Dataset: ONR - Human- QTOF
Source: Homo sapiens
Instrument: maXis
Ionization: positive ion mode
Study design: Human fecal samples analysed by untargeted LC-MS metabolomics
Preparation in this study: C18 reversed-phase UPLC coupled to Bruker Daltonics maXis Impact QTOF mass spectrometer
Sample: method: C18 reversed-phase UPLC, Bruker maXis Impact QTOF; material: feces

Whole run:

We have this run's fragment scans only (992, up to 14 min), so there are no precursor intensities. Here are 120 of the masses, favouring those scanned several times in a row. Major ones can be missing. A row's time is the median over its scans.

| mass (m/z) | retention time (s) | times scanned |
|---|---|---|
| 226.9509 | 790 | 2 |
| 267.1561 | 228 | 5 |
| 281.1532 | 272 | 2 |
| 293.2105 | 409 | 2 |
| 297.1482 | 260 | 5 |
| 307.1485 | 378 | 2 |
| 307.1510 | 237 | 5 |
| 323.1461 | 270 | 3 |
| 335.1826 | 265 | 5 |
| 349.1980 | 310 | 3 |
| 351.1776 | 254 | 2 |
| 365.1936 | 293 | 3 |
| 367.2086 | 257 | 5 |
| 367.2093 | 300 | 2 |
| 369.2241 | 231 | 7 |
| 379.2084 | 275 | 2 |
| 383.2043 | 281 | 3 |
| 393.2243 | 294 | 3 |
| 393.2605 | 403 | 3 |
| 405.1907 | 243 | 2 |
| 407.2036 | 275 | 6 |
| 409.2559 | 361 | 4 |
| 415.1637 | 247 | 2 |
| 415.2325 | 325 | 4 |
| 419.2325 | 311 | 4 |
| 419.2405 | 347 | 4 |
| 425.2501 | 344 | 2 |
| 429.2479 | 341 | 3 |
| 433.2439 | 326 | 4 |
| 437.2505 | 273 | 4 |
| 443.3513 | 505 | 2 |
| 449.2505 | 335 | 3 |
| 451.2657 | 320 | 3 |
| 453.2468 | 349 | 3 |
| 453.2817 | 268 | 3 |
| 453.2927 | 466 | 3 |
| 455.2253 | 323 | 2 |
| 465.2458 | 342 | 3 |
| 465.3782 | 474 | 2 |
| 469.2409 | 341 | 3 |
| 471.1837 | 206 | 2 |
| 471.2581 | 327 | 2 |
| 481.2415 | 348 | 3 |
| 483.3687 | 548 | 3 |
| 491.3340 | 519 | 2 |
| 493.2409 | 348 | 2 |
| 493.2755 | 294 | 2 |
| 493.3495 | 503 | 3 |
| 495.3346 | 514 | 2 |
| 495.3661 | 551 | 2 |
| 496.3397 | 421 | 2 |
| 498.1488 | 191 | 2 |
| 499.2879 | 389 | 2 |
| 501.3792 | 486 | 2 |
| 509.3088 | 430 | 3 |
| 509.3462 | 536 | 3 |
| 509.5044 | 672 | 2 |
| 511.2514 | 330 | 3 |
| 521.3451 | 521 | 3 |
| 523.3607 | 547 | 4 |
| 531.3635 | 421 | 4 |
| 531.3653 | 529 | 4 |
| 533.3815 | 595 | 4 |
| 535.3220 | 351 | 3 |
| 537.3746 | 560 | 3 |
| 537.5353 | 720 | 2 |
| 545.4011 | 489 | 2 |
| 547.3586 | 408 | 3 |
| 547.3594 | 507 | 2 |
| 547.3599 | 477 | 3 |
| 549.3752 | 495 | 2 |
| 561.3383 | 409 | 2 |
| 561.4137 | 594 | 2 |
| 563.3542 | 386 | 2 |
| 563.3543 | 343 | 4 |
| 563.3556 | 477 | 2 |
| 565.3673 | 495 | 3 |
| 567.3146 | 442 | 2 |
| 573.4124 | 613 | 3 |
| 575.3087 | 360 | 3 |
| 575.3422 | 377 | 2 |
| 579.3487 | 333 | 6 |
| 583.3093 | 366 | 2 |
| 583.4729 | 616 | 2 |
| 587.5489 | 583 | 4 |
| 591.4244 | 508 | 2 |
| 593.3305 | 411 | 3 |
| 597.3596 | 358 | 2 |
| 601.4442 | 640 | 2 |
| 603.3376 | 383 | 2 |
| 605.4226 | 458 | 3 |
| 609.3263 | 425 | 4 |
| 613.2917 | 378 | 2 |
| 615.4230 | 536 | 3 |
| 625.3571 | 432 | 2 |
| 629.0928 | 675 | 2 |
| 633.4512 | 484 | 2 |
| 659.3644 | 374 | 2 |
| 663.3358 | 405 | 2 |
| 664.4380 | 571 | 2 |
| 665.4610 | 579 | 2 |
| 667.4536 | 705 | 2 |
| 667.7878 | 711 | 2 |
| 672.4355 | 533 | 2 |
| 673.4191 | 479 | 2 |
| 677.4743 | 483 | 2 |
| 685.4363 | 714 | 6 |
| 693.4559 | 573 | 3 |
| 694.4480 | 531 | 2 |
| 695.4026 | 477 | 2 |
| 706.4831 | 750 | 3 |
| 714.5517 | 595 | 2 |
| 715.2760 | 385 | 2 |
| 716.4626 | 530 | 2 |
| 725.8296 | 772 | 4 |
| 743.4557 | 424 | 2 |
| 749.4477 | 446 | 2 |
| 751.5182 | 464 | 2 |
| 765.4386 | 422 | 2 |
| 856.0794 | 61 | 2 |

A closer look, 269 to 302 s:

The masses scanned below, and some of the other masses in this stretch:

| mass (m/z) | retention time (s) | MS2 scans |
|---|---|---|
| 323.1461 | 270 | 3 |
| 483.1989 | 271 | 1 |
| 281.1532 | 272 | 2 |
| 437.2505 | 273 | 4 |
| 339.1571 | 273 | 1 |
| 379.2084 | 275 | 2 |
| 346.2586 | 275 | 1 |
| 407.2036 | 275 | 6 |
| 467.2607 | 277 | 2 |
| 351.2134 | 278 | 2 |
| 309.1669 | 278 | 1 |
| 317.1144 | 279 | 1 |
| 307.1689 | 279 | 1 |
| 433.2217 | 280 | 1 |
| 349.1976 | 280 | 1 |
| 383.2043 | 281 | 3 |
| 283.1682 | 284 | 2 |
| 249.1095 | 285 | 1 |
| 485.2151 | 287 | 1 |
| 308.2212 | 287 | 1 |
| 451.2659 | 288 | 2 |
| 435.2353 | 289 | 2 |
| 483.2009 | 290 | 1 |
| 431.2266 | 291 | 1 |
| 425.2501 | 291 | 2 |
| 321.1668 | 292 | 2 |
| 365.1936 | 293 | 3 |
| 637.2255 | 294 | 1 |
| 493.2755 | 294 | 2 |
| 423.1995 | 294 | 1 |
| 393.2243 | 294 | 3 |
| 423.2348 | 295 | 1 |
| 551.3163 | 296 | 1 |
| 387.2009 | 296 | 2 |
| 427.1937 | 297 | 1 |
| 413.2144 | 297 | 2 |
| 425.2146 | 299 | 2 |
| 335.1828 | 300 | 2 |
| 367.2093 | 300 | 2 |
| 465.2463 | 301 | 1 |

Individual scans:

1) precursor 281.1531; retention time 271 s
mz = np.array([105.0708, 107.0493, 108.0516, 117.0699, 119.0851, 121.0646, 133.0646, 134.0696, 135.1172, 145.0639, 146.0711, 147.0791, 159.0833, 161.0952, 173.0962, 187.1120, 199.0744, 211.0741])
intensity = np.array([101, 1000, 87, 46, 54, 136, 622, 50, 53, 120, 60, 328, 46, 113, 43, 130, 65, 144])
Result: The ion is C19H21O2+.
Peaks: 199.0744 C13H11O2+ loss of C6H10; 187.1120 C13H15O+ loss of C6H6O; 173.0962 C12H13O+; 161.0952 C11H13O+; 145.0639 C10H9O+; 135.1172 C10H15+; 133.0646 C9H9O+; 121.0646 C8H9O+; 119.0851 C9H11+; 117.0699 C9H9+; 107.0493 C7H7O+; 105.0708 C8H9+

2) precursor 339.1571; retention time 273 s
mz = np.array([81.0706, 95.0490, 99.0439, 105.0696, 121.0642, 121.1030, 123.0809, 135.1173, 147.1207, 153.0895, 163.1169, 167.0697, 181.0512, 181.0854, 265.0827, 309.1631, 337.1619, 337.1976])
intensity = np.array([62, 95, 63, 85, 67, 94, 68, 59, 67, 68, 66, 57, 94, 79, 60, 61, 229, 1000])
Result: Small ions: 135.1173 C10H15+, 123.0809 C8H11O+, 105.0696 C8H9+, 99.0439 C5H7O2+, 95.0490 C6H7O+.

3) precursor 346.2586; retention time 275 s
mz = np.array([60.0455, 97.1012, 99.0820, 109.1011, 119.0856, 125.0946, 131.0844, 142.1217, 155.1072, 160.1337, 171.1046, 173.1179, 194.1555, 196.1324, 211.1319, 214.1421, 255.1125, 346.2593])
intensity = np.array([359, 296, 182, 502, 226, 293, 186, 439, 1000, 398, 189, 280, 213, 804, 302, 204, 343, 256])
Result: Ion formula probably C18H36NO5+. This spectrum alone may not be enough to confirm it.

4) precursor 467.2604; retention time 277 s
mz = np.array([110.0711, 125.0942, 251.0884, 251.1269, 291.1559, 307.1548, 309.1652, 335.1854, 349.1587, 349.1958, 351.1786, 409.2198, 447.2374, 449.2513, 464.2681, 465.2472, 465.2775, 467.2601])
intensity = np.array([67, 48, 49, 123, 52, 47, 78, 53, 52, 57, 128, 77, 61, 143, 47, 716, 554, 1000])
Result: Losses from the precursor: H2O to 449.2513. Small ions: 110.0711 C5H8N3+.

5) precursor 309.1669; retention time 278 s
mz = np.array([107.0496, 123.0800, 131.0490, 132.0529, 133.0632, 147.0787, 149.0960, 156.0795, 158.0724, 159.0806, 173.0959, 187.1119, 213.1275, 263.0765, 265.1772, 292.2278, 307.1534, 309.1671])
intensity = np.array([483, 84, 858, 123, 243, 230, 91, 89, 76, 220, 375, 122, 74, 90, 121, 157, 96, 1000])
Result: Losses from the precursor: CO2 to 265.1772. Small ions: 107.0496 C7H7O+.

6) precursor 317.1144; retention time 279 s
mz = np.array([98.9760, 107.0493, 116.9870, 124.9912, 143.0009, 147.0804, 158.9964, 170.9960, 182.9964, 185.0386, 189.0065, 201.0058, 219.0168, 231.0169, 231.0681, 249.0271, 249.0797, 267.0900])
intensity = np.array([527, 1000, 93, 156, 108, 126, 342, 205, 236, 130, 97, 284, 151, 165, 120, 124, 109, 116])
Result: Likely metal adduct ion.

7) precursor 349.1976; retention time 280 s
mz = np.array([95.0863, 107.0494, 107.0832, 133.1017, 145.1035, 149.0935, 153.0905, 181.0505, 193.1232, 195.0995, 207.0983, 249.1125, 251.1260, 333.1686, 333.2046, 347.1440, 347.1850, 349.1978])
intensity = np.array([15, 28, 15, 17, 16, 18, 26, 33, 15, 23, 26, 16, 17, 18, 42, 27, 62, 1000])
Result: Small ions: 133.1017 C10H13+, 107.0494 C7H7O+.

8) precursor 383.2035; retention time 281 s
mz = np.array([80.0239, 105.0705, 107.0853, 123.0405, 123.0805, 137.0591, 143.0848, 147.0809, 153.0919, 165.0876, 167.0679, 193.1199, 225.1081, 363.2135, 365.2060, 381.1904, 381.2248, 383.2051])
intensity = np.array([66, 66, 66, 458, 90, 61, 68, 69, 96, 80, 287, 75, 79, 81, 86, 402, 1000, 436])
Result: Ion formula probably C18H32NaO7+. This scan alone may not settle the call.

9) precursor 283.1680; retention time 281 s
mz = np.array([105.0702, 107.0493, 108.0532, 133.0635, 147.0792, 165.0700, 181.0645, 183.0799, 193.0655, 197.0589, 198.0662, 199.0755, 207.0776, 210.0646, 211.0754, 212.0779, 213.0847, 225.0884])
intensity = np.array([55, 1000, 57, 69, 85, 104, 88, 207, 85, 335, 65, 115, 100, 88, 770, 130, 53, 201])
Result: Ion formula probably C19H23O2+.
Peaks: 211.0754 C14H11O2+ loss of C5H12; 199.0755 C13H11O2+ loss of C6H12; 197.0589 C13H9O2+ loss of C6H14; 183.0799 C13H11O+; 181.0645 C13H9O+; 165.0700 C13H9+; 107.0493 C7H7O+; 105.0702 C8H9+

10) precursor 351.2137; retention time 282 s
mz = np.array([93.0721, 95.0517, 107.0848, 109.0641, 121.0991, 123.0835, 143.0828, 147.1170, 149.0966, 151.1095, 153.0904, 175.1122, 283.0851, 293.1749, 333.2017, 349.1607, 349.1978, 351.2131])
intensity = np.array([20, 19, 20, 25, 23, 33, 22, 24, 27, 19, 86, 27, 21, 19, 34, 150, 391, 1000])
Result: C18H32NaO5+; most likely C18H32O5 as [M+Na]+. No structure assigned.

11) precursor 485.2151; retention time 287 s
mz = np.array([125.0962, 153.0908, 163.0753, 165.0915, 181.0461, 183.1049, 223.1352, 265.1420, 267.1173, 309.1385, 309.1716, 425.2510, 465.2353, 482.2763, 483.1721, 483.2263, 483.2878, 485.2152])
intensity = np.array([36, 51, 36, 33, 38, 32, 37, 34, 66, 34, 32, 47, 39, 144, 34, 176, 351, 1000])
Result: Ion formula probably C25H34NaO8+. Another ion of the same compound would help confirm this.

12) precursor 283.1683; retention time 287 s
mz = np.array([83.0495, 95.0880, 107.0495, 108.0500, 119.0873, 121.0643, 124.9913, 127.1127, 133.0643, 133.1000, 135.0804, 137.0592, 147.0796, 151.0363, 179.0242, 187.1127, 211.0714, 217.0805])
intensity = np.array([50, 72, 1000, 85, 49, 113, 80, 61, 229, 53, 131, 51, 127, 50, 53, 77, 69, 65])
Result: The ion is C19H23O2+.
Peaks: 147.0796 C10H11O+; 137.0592 C8H9O2+; 135.0804 C9H11O+; 133.0643 C9H9O+; 121.0643 C8H9O+; 107.0495 C7H7O+; 83.0495 C5H7O+

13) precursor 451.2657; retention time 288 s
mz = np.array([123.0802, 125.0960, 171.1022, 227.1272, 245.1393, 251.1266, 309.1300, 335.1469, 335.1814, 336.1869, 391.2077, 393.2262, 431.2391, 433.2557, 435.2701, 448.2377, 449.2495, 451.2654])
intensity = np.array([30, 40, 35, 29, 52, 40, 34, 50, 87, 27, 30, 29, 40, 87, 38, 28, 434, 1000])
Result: Ion formula probably C23H40NaO7+. This spectrum alone may not be enough to confirm it.

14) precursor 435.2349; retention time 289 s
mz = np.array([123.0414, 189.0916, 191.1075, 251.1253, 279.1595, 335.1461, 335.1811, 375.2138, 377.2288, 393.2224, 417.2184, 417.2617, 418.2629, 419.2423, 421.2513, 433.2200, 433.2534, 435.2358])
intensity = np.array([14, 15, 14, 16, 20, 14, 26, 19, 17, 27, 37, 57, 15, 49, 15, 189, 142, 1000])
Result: Ion formula probably C22H36NaO7+.

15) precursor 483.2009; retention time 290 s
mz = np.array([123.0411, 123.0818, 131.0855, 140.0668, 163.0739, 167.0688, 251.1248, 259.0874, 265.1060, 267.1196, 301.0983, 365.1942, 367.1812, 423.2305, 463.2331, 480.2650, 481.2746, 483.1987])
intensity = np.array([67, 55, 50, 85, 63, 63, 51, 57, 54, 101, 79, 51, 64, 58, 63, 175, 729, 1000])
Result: Small ions: 131.0855 C10H11+.

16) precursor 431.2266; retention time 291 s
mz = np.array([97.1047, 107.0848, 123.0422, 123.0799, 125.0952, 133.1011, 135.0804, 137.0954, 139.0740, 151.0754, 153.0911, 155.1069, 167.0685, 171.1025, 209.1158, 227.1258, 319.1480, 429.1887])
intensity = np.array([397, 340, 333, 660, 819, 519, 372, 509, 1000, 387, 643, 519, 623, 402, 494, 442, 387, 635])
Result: Small ions: 155.1069 C9H15O2+, 135.0804 C9H11O+, 133.1011 C10H13+.

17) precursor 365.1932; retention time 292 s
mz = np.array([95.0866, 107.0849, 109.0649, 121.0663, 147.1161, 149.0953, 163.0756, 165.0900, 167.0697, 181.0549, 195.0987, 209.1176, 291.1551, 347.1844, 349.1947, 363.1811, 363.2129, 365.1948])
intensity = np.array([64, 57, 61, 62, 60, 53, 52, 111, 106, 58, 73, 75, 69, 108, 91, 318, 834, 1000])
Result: Ion formula probably C18H30NaO6+.

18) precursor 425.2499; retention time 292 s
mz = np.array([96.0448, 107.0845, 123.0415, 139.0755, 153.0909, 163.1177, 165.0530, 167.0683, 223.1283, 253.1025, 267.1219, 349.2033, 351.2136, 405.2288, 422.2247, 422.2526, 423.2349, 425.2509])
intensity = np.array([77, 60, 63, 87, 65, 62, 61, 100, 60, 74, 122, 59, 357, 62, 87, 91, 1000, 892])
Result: Small ions: 96.0448 C5H6NO+.

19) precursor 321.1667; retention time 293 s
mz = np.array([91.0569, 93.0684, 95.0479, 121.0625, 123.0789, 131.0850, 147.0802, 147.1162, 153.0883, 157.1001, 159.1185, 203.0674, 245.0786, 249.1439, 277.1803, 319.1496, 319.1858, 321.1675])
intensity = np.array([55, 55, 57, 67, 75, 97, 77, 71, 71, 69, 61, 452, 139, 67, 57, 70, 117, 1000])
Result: Ion formula probably C16H26NaO5+.
Peaks: 321.1675 C16H26NaO5+ (precursor); 203.0674 C10H12NaO3+; 157.1001 C12H13+; 153.0883 C7H14NaO2+; 147.1162 C11H15+; 147.0802 C10H11O+; 131.0850 C10H11+; 123.0789 C6H12NaO+; 121.0625 C6H10NaO+

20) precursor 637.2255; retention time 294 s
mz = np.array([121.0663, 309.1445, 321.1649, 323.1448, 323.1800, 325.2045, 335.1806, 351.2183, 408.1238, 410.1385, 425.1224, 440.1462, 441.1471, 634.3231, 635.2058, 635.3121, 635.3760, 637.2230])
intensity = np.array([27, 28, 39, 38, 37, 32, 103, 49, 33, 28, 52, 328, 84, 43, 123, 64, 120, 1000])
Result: C32H38NaO12+; most likely C32H38O12 as [M+Na]+. No structure assigned. Class: Furanoid lignans.
Structure candidates for C32H38O12 [M+Na]+, most likely first: buddlenol C, COc1cc(C(O)C(CO)Oc2c(OC)cc(C3OCC4C(c5cc(OC)c(O)c(OC)c5)OCC34)cc2OC)ccc1O (18%); COc1ccc(C(O)C(CO)Oc2c(OC)cc(C3OCC4C(c5cc(OC)c(O)c(OC)c5)OCC34)cc2OC)cc1O (13%); COc1cc(C(O)C(CO)Oc2c(OC)cc(C3OC(c4cc(OC)c(O)c(OC)c4)C4COCC34)cc2OC)ccc1O (8%); COc1cc(C2OCC3C(c4cc(OC)c(OC(CO)C(O)c5cccc(O)c5OC)c(OC)c4)OCC23)cc(OC)c1O (6%); COc1cc(C(O)C(OC)Oc2c(OC)cc(C3OCC4C(c5cc(OC)c(O)c(OC)c5)OCC34)cc2OC)ccc1O (6%); not listed (49%)
Peaks: 637.2230 C32H38NaO12+ (precursor); 440.1462 C24H24O8+•; 425.1224 C23H21O8+; 335.1806 C26H23+; 323.1800 C25H23+; 321.1649 C25H21+

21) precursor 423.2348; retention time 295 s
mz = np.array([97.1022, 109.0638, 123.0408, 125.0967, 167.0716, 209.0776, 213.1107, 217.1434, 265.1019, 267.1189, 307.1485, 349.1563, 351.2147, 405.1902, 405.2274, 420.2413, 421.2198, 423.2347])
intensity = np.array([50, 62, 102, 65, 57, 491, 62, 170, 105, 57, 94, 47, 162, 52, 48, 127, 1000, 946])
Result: Small ions: 125.0967 C8H13O+.

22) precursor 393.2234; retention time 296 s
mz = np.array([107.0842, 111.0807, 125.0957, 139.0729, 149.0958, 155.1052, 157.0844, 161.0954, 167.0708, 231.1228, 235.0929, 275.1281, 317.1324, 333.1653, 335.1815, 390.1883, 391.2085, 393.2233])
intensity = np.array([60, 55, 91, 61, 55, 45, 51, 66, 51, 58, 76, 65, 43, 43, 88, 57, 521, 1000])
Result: Ion formula probably C20H34NaO6+. This scan alone may not settle the call.

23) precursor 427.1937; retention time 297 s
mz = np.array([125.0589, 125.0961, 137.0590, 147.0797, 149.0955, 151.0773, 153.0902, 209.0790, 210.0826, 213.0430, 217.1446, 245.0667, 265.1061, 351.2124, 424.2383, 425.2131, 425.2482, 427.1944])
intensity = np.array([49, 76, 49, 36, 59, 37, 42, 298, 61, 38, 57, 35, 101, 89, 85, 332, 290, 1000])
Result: Small ions: 125.0961 C8H13O+.

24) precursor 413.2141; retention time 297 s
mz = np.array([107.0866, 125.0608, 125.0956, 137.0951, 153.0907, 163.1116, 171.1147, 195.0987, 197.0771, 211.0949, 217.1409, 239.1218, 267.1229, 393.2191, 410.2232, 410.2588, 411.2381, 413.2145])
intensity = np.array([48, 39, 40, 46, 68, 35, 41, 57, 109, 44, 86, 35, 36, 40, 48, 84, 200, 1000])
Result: Small ions: 163.1116 C11H15O+.

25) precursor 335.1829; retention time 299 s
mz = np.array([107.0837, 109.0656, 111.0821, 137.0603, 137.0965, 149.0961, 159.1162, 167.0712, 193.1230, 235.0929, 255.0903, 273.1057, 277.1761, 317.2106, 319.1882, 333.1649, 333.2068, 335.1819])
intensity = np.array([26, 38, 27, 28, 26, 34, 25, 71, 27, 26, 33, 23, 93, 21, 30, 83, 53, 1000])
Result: Tentatively Arteether, CCOC1OC2OC3(C)CCC4C(C)CCC(C1C)C24OO3 (C17H28O5, [M+Na]+).
Structure candidates for C17H28O5 [M+Na]+, most likely first: Arteether, CCOC1OC2OC3(C)CCC4C(C)CCC(C1C)C24OO3 (58%); not listed (42%)
Peaks: 335.1819 C17H28NaO5+ (precursor); 277.1761 C15H26NaO3+ loss of C2H2O2; 193.1230 C12H17O2+; 159.1162 C12H15+; 149.0961 C10H13O+; 137.0965 C9H13O+; 137.0603 C8H9O2+; 109.0656 C7H9O+

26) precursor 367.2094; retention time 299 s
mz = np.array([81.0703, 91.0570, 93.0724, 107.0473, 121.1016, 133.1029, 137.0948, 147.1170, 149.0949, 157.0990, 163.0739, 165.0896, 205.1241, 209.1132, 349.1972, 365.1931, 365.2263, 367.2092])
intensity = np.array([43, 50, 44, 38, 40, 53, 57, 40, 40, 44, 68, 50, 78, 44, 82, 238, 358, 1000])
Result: The ion is C18H32NaO6+. This scan alone may not settle the call.

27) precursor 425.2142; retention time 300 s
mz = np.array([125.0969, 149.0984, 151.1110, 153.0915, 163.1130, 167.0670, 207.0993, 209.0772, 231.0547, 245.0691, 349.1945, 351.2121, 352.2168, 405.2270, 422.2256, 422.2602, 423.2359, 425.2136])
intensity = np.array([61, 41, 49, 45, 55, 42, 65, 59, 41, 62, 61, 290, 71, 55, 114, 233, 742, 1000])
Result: Ion formula probably C20H34NaO8+.

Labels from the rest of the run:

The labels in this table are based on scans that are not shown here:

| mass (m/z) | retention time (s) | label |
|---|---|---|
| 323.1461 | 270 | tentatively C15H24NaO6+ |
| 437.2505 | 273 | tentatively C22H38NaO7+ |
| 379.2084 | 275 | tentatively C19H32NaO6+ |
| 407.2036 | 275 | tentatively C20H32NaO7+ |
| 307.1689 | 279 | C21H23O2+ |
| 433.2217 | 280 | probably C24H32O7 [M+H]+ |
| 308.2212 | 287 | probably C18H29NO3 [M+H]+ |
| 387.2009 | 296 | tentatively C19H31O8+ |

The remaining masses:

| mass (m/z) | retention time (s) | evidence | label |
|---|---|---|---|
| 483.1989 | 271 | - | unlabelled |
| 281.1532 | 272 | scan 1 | C19H21O2+ |
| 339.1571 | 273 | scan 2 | unlabelled |
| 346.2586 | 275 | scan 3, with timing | probably [M+NH4]+ of the molecule that gives 351.2134 (C18H32O5) |
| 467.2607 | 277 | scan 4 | unlabelled |
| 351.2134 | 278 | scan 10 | probably C18H32O5 [M+Na]+ |
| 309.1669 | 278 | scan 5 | unlabelled |
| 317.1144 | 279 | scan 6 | probably a metal adduct ion |
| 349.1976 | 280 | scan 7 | unlabelled |
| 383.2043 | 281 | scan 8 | tentatively C18H32NaO7+ |
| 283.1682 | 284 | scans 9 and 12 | tentatively C19H23O2+ |
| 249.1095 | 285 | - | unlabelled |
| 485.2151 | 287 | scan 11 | tentatively C25H34NaO8+ |
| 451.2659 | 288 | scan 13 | tentatively C23H40NaO7+ |
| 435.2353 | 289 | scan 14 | tentatively C22H36NaO7+ |
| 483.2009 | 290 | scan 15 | unlabelled |
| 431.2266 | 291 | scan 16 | unlabelled |
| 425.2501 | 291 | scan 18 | unlabelled |
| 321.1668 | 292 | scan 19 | tentatively C16H26NaO5+ |
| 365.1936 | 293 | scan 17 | tentatively C18H30NaO6+ |
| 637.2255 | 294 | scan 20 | probably C32H38O12 [M+Na]+ |
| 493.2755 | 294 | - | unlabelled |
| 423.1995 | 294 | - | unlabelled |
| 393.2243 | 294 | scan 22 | tentatively C20H34NaO6+ |
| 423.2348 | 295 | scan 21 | unlabelled |
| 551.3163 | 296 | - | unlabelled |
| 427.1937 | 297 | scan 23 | unlabelled |
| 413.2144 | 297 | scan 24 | unlabelled |
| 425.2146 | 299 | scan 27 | tentatively C20H34NaO8+ |
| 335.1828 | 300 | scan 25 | tentatively Arteether, C17H28O5 [M+Na]+ |
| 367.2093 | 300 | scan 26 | probably C18H32NaO6+ |
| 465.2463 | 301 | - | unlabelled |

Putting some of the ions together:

- At 278 s, 2 masses probably come from one molecule, C18H32O5: 351.2134 [M+Na]+ and 346.2586 [M+NH4]+.